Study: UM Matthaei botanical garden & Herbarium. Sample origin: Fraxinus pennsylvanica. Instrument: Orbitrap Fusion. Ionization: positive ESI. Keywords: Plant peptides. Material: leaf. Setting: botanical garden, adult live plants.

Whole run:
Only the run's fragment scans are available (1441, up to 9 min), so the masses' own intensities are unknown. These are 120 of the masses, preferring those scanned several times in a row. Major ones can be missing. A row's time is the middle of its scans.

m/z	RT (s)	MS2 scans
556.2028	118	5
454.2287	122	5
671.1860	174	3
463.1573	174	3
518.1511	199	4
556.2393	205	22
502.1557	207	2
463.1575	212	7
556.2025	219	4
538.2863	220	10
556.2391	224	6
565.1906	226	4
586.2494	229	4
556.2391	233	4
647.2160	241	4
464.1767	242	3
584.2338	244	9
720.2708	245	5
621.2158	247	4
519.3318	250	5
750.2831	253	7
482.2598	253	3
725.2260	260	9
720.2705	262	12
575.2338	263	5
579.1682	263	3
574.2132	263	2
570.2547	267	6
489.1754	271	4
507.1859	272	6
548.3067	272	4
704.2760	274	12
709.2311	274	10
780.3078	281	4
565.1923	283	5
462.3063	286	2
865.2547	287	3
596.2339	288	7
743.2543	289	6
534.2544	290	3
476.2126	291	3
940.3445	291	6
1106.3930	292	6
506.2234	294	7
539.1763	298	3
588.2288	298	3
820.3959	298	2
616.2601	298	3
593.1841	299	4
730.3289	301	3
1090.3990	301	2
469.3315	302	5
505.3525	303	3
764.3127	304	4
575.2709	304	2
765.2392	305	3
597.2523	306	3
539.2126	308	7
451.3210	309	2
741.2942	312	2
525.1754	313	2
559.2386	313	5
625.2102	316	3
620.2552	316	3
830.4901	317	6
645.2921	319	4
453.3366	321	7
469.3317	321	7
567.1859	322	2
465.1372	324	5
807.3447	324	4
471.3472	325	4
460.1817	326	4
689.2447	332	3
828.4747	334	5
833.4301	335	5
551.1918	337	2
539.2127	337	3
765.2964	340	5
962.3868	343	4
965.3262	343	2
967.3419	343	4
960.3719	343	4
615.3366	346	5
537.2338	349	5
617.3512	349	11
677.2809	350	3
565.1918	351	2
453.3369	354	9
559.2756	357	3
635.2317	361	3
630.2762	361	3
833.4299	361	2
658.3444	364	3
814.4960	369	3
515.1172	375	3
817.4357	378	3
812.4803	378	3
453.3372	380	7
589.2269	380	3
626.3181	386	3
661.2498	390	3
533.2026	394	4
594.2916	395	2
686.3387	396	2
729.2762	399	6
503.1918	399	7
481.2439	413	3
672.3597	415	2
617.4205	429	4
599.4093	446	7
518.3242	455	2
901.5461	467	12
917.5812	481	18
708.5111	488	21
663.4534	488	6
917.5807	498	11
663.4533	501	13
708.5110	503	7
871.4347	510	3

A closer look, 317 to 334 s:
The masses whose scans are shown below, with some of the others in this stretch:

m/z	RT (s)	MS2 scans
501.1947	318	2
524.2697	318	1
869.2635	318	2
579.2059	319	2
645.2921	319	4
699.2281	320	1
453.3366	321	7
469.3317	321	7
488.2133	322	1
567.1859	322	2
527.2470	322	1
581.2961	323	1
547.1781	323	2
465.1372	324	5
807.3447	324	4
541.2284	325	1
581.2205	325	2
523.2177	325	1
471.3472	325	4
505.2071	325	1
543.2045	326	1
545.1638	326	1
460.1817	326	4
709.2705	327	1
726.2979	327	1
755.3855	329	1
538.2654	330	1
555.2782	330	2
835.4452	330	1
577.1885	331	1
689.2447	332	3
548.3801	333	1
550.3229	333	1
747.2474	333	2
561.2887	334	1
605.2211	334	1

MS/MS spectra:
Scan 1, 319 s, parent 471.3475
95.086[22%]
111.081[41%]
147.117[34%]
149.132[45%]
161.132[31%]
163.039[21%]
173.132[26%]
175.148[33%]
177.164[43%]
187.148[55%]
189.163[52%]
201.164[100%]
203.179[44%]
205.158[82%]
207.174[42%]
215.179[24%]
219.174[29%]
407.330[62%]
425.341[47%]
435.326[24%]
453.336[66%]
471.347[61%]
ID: Ion formula C30H47O4+; adduct and structure open. (p = 1.00). Class: Prenol lipids.
Peak assignments: 471.347 = C30H47O4+ precursor; 453.336 = C30H45O3+ (H2O lost); 435.326 = C30H43O2+ (2 H2O lost); 425.341 = C29H45O2+ (CH2O2 lost); 407.330 = C29H43O+ (CH2O2 + H2O lost); 219.174 = C15H23O+; 215.179 = C16H23+; 207.174 = C14H23O+; 205.158 = C14H21O+; 203.179 = C15H23+; 201.164 = C15H21+; 189.163 = C14H21+; 187.148 = C14H19+; 177.164 = C13H21+; 175.148 = C13H19+; 173.132 = C13H17+; 163.039 = C9H7O3+; 161.132 = C12H17+; 149.132 = C11H17+; 147.117 = C11H15+; 111.081 = C7H11O+; 95.086 = C7H11+

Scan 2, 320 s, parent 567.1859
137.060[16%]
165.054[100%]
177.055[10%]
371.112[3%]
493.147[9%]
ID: Ion formula probably C30H31O11+. (p = 0.73).
Peak assignments: 493.147 = C27H25O9+ (C3H6O2 lost); 177.055 = C10H9O3+; 165.054 = C9H9O3+; 137.060 = C8H9O2+

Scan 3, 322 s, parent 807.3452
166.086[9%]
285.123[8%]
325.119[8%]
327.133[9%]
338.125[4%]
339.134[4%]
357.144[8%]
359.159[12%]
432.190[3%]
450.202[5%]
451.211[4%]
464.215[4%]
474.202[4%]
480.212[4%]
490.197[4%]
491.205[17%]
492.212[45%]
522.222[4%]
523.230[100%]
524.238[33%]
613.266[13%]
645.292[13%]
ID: [M+H]+ of C41H50N4O13; a weak lead is C=CC1=C(C)C(Cc2[nH]c(C3c4[nH]c(Cc5[nH]c(C=O)c(C)c5CCOC5OC(CO)C(O)C(O)C5O)c(C)c4C(=O)C3C(=O)OC)c(CCC(=O)O)c2C)NC1=O or something close to it. (p = 0.53). Class: Tetrapyrroles and derivatives. This scan alone may not settle the call.
Peak assignments: 645.292 = C35H41N4O8+; 524.238 = C28H34N3O7+; 492.212 = C27H30N3O6+; 490.197 = C27H28N3O6+; 474.202 = C27H28N3O5+; 450.202 = C25H28N3O5+; 359.159 = C19H23N2O5+; 357.144 = C19H21N2O5+; 327.133 = C18H19N2O4+; 325.119 = C18H17N2O4+; 285.123 = C16H17N2O3+; 166.086 = C9H12NO2+

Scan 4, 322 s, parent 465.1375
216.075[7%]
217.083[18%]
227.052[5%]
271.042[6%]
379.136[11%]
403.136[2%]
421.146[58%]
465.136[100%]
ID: Likely formula C20H26O11 ([M+Na]+, ion C20H26NaO11+). (p = 0.97).
Ranked candidates for C20H26O11 [M+Na]+: CC=Cc1cc(OC)c(OC2OC(COC(=O)CC(=O)O)C(O)C(O)C2O)c(OC)c1 (in silico) (0.18); not listed (0.82)
Peak assignments: 465.136 = C20H26NaO11+ precursor; 421.146 = C19H26NaO9+ (CO2 lost); 379.136 = C17H24NaO8+ (C3H2O3 lost); 271.042 = C9H12NaO8+; 227.052 = C8H12NaO6+; 217.083 = C11H14NaO3+; 216.075 = C11H13NaO3+•

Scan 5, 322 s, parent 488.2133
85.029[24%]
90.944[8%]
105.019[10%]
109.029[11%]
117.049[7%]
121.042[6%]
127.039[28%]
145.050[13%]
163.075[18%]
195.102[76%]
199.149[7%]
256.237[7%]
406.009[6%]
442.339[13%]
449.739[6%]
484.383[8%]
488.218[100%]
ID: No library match. No confident formula. Low-mass fragments fit 127.039 C6H7O3+, 109.029 C6H5O2+, 105.019 C3H5O4+, 85.029 C4H5O2+.

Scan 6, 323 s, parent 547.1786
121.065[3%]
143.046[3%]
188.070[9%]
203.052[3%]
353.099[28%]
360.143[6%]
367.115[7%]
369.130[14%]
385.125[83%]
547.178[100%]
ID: Likely formula C25H32O12 ([M+Na]+, ion C25H32NaO12+). (p = 0.97). Class: Prenol lipids.
Ranked candidates for C25H32O12 [M+Na]+: Ligstroside, CC=C1C(OC2OC(CO)C(O)C(O)C2O)OC=C(C(=O)OC)C1CC(=O)OCCc1ccc(O)cc1 (0.50); CC=C1C(OC2OC(CO)C(O)C(O)C2O)OC=C(C(=O)OC)C1CC(=O)Oc1ccccc1CCO (0.04); not listed (0.46)
Peak assignments: 547.178 = C25H32NaO12+ precursor; 385.125 = C19H22NaO7+; 369.130 = C19H22NaO6+; 367.115 = C19H20NaO6+; 353.099 = C18H18NaO6+

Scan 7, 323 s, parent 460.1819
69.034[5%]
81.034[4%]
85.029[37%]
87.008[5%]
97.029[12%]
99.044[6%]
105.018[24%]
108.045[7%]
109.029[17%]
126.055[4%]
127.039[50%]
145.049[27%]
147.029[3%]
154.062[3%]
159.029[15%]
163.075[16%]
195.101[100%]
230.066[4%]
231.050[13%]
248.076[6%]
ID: Elutes with scan 4, and together they fit one molecule, C20H26O11, as [M+Na]+ there and [M+NH4]+ here. That would make the ion C20H30NO11+.
Peak assignments: 248.076 = C9H14NO7+; 231.050 = C9H11O7+; 195.101 = C11H15O3+; 163.075 = C10H11O2+; 159.029 = C6H7O5+; 145.049 = C6H9O4+; 127.039 = C6H7O3+; 109.029 = C6H5O2+; 105.018 = C3H5O4+; 99.044 = C5H7O2+; 97.029 = C5H5O2+; 87.008 = C3H3O3+; 85.029 = C4H5O2+; 81.034 = C5H5O+; 69.034 = C4H5O+

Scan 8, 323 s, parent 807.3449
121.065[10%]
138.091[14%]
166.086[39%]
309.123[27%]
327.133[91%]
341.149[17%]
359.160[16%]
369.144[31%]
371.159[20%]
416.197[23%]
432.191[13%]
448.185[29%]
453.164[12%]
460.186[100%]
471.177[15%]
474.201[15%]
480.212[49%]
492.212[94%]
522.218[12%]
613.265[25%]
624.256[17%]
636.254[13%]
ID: [M+H]+ of C41H50N4O13; a weak lead is C=CC1=C(C)C(Cc2[nH]c(C3c4[nH]c(Cc5[nH]c(C=O)c(C)c5CCOC5OC(CO)C(O)C(O)C5O)c(C)c4C(=O)C3C(=O)OC)c(CCC(=O)O)c2C)NC1=O or something close to it. (p = 0.57). Class: Tetrapyrroles and derivatives.
Peak assignments: 636.254 = C33H38N3O10+; 522.218 = C22H36NO13+; 492.212 = C27H30N3O6+; 480.212 = C26H30N3O6+; 474.201 = C27H28N3O5+; 471.177 = C24H27N2O8+; 460.186 = C26H26N3O5+; 453.164 = C24H25N2O7+; 448.185 = C25H26N3O5+; 432.191 = C25H26N3O4+; 416.197 = C25H26N3O3+; 371.159 = C20H23N2O5+; 369.144 = C20H21N2O5+; 359.160 = C19H23N2O5+; 341.149 = C19H21N2O4+; 327.133 = C18H19N2O4+; 309.123 = C18H17N2O3+; 166.086 = C9H12NO2+; 138.091 = C8H12NO+; 121.065 = C8H9O+

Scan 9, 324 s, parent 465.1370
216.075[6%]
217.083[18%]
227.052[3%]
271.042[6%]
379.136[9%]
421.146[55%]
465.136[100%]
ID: Likely formula C20H26O11 ([M+Na]+, ion C20H26NaO11+). (p = 0.97).
Ranked candidates for C20H26O11 [M+Na]+: CC=Cc1cc(OC)c(OC2OC(COC(=O)CC(=O)O)C(O)C(O)C2O)c(OC)c1 (in silico) (0.18); not listed (0.82)
Peak assignments: 465.136 = C20H26NaO11+ precursor; 421.146 = C19H26NaO9+ (CO2 lost); 379.136 = C17H24NaO8+ (C3H2O3 lost); 271.042 = C9H12NaO8+; 227.052 = C8H12NaO6+; 217.083 = C11H14NaO3+; 216.075 = C11H13NaO3+•

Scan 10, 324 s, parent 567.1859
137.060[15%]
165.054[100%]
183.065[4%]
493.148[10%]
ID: Ion formula probably C30H31O11+. (p = 0.73).
Peak assignments: 493.148 = C27H25O9+ (C3H6O2 lost); 165.054 = C9H9O3+; 137.060 = C8H9O2+

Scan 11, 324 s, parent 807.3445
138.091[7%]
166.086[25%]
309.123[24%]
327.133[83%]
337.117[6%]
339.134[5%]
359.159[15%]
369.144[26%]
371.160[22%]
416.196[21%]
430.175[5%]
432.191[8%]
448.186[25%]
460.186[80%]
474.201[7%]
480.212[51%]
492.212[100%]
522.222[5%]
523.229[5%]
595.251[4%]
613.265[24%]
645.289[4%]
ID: [M+H]+ of C41H50N4O13; a weak lead is C=CC1=C(C)C(Cc2[nH]c(C3c4[nH]c(Cc5[nH]c(C=O)c(C)c5CCOC5OC(CO)C(O)C(O)C5O)c(C)c4C(=O)C3C(=O)OC)c(CCC(=O)O)c2C)NC1=O or something close to it. (p = 0.59). Class: Tetrapyrroles and derivatives.
Peak assignments: 523.229 = C25H35N2O10+; 522.222 = C28H32N3O7+; 492.212 = C27H30N3O6+; 480.212 = C26H30N3O6+; 474.201 = C27H28N3O5+; 460.186 = C26H26N3O5+; 448.186 = C25H26N3O5+; 432.191 = C25H26N3O4+; 430.175 = C25H24N3O4+; 416.196 = C25H26N3O3+; 371.160 = C20H23N2O5+; 369.144 = C20H21N2O5+; 359.159 = C19H23N2O5+; 339.134 = C19H19N2O4+; 337.117 = C19H17N2O4+; 327.133 = C18H19N2O4+; 309.123 = C18H17N2O3+; 166.086 = C9H12NO2+; 138.091 = C8H12NO+

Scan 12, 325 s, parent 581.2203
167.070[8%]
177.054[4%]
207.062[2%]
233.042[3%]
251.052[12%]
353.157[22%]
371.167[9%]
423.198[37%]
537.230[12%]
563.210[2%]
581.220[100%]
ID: Likely formula C26H38O13 ([M+Na]+, ion C26H38NaO13+). (p = 0.99).
Ranked candidates for C26H38O13 [M+Na]+: C=CC1C(OC2OC(COC(=O)C(C)=CCCC(C)CCO)C(O)C(O)C2O)OC=C(C(=O)O)C1CC(=O)O (0.39); not listed (0.61)
Peak assignments: 581.220 = C26H38NaO13+ precursor; 563.210 = C26H36NaO12+ (H2O lost); 537.230 = C25H38NaO11+ (CO2 lost); 423.198 = C20H32NaO8+; 371.167 = C16H28NaO8+; 353.157 = C16H26NaO7+; 251.052 = C10H12NaO6+; 233.042 = C10H10NaO5+; 207.062 = C9H12NaO4+; 177.054 = C10H9O3+; 167.070 = C9H11O3+

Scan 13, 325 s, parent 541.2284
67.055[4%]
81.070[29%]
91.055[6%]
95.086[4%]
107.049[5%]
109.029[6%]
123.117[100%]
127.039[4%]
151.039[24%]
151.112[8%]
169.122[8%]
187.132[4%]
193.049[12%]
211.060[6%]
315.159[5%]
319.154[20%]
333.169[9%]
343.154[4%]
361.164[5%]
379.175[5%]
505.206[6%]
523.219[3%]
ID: Ion formula C26H37O12+; adduct and structure open. (p = 1.00).
Peak assignments: 505.206 = C26H33O10+ (2 H2O lost); 379.175 = C20H27O7+; 361.164 = C20H25O6+; 333.169 = C19H25O5+; 319.154 = C18H23O5+; 315.159 = C19H23O4+; 211.060 = C10H11O5+; 193.049 = C10H9O4+; 169.122 = C10H17O2+; 151.112 = C10H15O+; 151.039 = C8H7O3+; 127.039 = C6H7O3+; 123.117 = C9H15+; 109.029 = C6H5O2+; 107.049 = C7H7O+; 95.086 = C7H11+; 91.055 = C7H7+; 81.070 = C6H9+

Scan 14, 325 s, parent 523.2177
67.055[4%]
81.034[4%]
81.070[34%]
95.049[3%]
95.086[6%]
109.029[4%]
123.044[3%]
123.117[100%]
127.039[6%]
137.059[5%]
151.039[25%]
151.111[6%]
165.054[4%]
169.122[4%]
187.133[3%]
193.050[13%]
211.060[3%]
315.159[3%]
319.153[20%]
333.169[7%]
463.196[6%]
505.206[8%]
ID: Ion formula C26H35O11+; adduct and structure open. (p = 0.99).
Peak assignments: 505.206 = C26H33O10+ (H2O lost); 463.196 = C24H31O9+ (C2H4O2 lost); 333.169 = C19H25O5+; 319.153 = C18H23O5+; 193.050 = C10H9O4+; 165.054 = C9H9O3+; 151.111 = C10H15O+; 151.039 = C8H7O3+; 137.059 = C8H9O2+; 127.039 = C6H7O3+; 123.117 = C9H15+; 109.029 = C6H5O2+; 95.086 = C7H11+; 81.070 = C6H9+; 67.055 = C5H7+

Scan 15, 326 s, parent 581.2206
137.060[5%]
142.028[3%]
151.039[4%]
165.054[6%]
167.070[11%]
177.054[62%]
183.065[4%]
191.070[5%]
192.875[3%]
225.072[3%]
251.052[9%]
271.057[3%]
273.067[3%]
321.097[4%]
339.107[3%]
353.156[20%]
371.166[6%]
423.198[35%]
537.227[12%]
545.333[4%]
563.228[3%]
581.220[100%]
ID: Ion formula probably C26H38NaO13+. (p = 0.83).
Peak assignments: 581.220 = C26H38NaO13+ precursor; 423.198 = C20H32NaO8+; 371.166 = C16H28NaO8+; 353.156 = C16H26NaO7+; 339.107 = C16H19O8+; 321.097 = C16H17O7+; 271.057 = C13H12NaO5+; 251.052 = C10H12NaO6+; 191.070 = C11H11O3+; 183.065 = C9H11O4+; 177.054 = C10H9O3+; 167.070 = C9H11O3+; 165.054 = C9H9O3+; 151.039 = C8H7O3+; 137.060 = C8H9O2+

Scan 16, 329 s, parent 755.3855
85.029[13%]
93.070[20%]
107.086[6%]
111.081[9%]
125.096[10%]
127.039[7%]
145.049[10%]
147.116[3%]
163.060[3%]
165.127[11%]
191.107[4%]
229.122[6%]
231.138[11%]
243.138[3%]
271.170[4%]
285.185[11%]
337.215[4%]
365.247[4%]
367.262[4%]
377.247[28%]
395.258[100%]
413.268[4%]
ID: Ion formula probably C38H59O15+. (p = 0.82).
Peak assignments: 413.268 = C26H37O4+; 395.258 = C26H35O3+; 377.247 = C26H33O2+; 365.247 = C25H33O2+; 285.185 = C19H25O2+; 271.170 = C18H23O2+; 231.138 = C15H19O2+; 229.122 = C15H17O2+; 165.127 = C11H17O+; 145.049 = C6H9O4+; 127.039 = C6H7O3+; 125.096 = C8H13O+; 111.081 = C7H11O+; 107.086 = C8H11+; 93.070 = C7H9+; 85.029 = C4H5O2+

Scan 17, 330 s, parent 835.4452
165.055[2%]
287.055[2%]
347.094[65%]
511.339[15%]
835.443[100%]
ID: Ion formula C42H68NaO15+; adduct and structure open. (p = 0.94).
Ranked candidates for C42H68O15 [M+Na]+: CC1(C)CCC2(C(=O)OC3OC(CO)C(O)C(O)C3OC3OC(CO)C(O)C(O)C3O)CCC3(C)C(=CCC4C5(C)CC(O)C(O)C(C)(CO)C5CCC43C)C2C1 (0.13); CC1(C)CCC2(C(=O)OC3OC(CO)C(O)C(O)C3OC3OC(CO)C(O)C(O)C3O)CCC3(C)C(=CCC4C5(C)CC(O)C(O)C(C)(C)C5CCC43C)C2C1O (0.11); CC1CCC2(C(=O)OC3OC(CO)C(OC4OC(CO)C(O)C(O)C4O)C(O)C3O)CCC3(C)C(=CCC4C5(C)CC(O)C(O)C(C)(CO)C5CCC43C)C2C1C (0.10); CC1CCC2(C(=O)OC3OC(CO)C(O)C(O)C3OC3OC(CO)C(O)C(O)C3O)CCC3(C)C(=CCC4C5(C)CC(O)C(O)C(C)(CO)C5CCC43C)C2C1C (0.04); not listed (0.62)
Peak assignments: 835.443 = C42H68NaO15+ precursor; 511.339 = C30H48NaO5+; 347.094 = C12H20NaO10+

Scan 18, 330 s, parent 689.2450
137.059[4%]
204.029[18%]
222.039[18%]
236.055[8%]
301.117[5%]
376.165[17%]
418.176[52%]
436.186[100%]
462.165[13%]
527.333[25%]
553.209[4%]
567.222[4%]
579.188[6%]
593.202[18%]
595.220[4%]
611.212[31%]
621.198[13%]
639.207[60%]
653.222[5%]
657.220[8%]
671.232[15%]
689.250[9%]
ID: Likely formula C35H36N4O11 ([M+H]+, ion C35H37N4O11+). (p = 0.95). Class: Tetrapyrroles and derivatives.
Peak assignments: 689.250 = C35H37N4O11+ precursor; 671.232 = C35H35N4O10+ (H2O lost); 657.220 = C34H33N4O10+ (CH4O lost); 653.222 = C35H33N4O9+ (2 H2O lost); 639.207 = C34H31N4O9+; 621.198 = C34H29N4O8+; 611.212 = C33H31N4O8+ (C2H6O3 lost); 462.165 = C25H24N3O6+; 436.186 = C24H26N3O5+; 418.176 = C24H24N3O4+; 376.165 = C22H22N3O3+; 301.117 = C16H17N2O4+; 236.055 = C11H10NO5+; 222.039 = C10H8NO5+; 204.029 = C10H6NO4+

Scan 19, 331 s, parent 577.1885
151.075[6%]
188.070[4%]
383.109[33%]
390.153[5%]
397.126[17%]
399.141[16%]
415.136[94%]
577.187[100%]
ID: Likely formula C26H34O13 ([M+Na]+, ion C26H34NaO13+). (p = 0.99). Class: Prenol lipids.
Ranked candidates for C26H34O13 [M+Na]+: CC=C1C(OC2OC(CO)C(O)C(O)C2O)OC=C(C(=O)OC)C1CC(=O)OCCc1ccc(O)c(OC)c1 (0.24); 4''-Methyloleuropein, CC=C1C(OC2OC(CO)C(O)C(O)C2O)OC=C(C(=O)OC)C1CC(=O)OCCc1ccc(OC)c(O)c1 (0.05); COC(=O)C1=COC(OC2OC(CO)C(O)C(O)C2O)C(=CCO)C1CC(=O)OCCc1ccc(OC)cc1 (in silico) (0.05); not listed (0.66)
Peak assignments: 577.187 = C26H34NaO13+ precursor; 415.136 = C20H24NaO8+; 399.141 = C20H24NaO7+; 397.126 = C20H22NaO7+; 383.109 = C19H20NaO7+; 151.075 = C9H11O2+

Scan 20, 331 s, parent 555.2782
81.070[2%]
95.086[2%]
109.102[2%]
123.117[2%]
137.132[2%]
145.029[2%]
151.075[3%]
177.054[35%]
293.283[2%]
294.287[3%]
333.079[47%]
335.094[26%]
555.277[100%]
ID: Likely formula C26H44O11 ([M+Na]+, ion C26H44NaO11+). (p = 0.97).
Peak assignments: 555.277 = C26H44NaO11+ precursor; 335.094 = C11H20NaO10+; 333.079 = C11H18NaO10+; 177.054 = C10H9O3+; 151.075 = C9H11O2+; 145.029 = C9H5O2+; 123.117 = C9H15+

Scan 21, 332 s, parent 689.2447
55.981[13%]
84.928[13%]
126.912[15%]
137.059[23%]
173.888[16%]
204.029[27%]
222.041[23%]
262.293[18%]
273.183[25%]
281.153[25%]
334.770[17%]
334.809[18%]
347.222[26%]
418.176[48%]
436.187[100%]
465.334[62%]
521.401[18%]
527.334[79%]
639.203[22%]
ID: Ion formula C35H37N4O11+; adduct and structure open. This scan alone may not settle the call.

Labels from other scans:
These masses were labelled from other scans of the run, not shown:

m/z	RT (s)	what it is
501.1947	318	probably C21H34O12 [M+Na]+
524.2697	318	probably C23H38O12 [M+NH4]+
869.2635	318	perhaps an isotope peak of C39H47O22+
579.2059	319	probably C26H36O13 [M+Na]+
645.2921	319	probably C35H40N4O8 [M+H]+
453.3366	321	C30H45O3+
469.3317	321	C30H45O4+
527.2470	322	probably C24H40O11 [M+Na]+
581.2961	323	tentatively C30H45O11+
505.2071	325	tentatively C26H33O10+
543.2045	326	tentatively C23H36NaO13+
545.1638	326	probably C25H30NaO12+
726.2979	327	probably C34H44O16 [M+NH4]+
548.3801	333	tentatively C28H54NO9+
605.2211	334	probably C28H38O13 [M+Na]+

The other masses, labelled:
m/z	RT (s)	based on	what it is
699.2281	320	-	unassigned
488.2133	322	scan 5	unassigned
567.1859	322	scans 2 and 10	tentatively C30H31O11+
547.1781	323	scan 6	probably C25H32O12 [M+Na]+
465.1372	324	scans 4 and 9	probably C20H26O11 [M+Na]+
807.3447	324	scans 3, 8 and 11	tentatively C=CC1=C(C)C(Cc2[nH]c(C3c4[nH]c(Cc5[nH]c(C=O)c(C)c5CCOC5OC(CO)C(O)C(O)C5O)c(C)c4C(=O)C3C(=O)OC)c(CCC(=O)O)c2C)NC1=O or an isomer, C41H50N4O13 [M+H]+
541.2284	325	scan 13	C26H37O12+
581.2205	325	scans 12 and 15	probably C26H38O13 [M+Na]+
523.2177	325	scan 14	C26H35O11+
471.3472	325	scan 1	C30H47O4+
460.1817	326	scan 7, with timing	probably [M+NH4]+ of the molecule that gives 465.1372 (C20H26O11)
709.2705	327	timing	probably [M+H]+ of the molecule that gives 726.2979 (C34H44O16)
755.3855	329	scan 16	tentatively C38H59O15+
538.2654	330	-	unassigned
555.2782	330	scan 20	probably C26H44O11 [M+Na]+
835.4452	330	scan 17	C42H68NaO15+
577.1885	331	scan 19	probably C26H34O13 [M+Na]+
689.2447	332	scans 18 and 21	probably C35H36N4O11 [M+H]+
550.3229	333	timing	probably [M+NH4]+ of the molecule that gives 555.2782 (C26H44O11)
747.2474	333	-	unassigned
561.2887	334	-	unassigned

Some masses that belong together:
- At 324 s, 2 masses probably come from one molecule, C20H26O11: 465.1372 [M+Na]+ and 460.1817 [M+NH4]+.
- At 327 s, 2 masses probably come from one molecule, C34H44O16: 726.2979 [M+NH4]+ and 709.2705 [M+H]+.
- At 330 s, 2 masses probably come from one molecule, C26H44O11: 555.2782 [M+Na]+ and 550.3229 [M+NH4]+.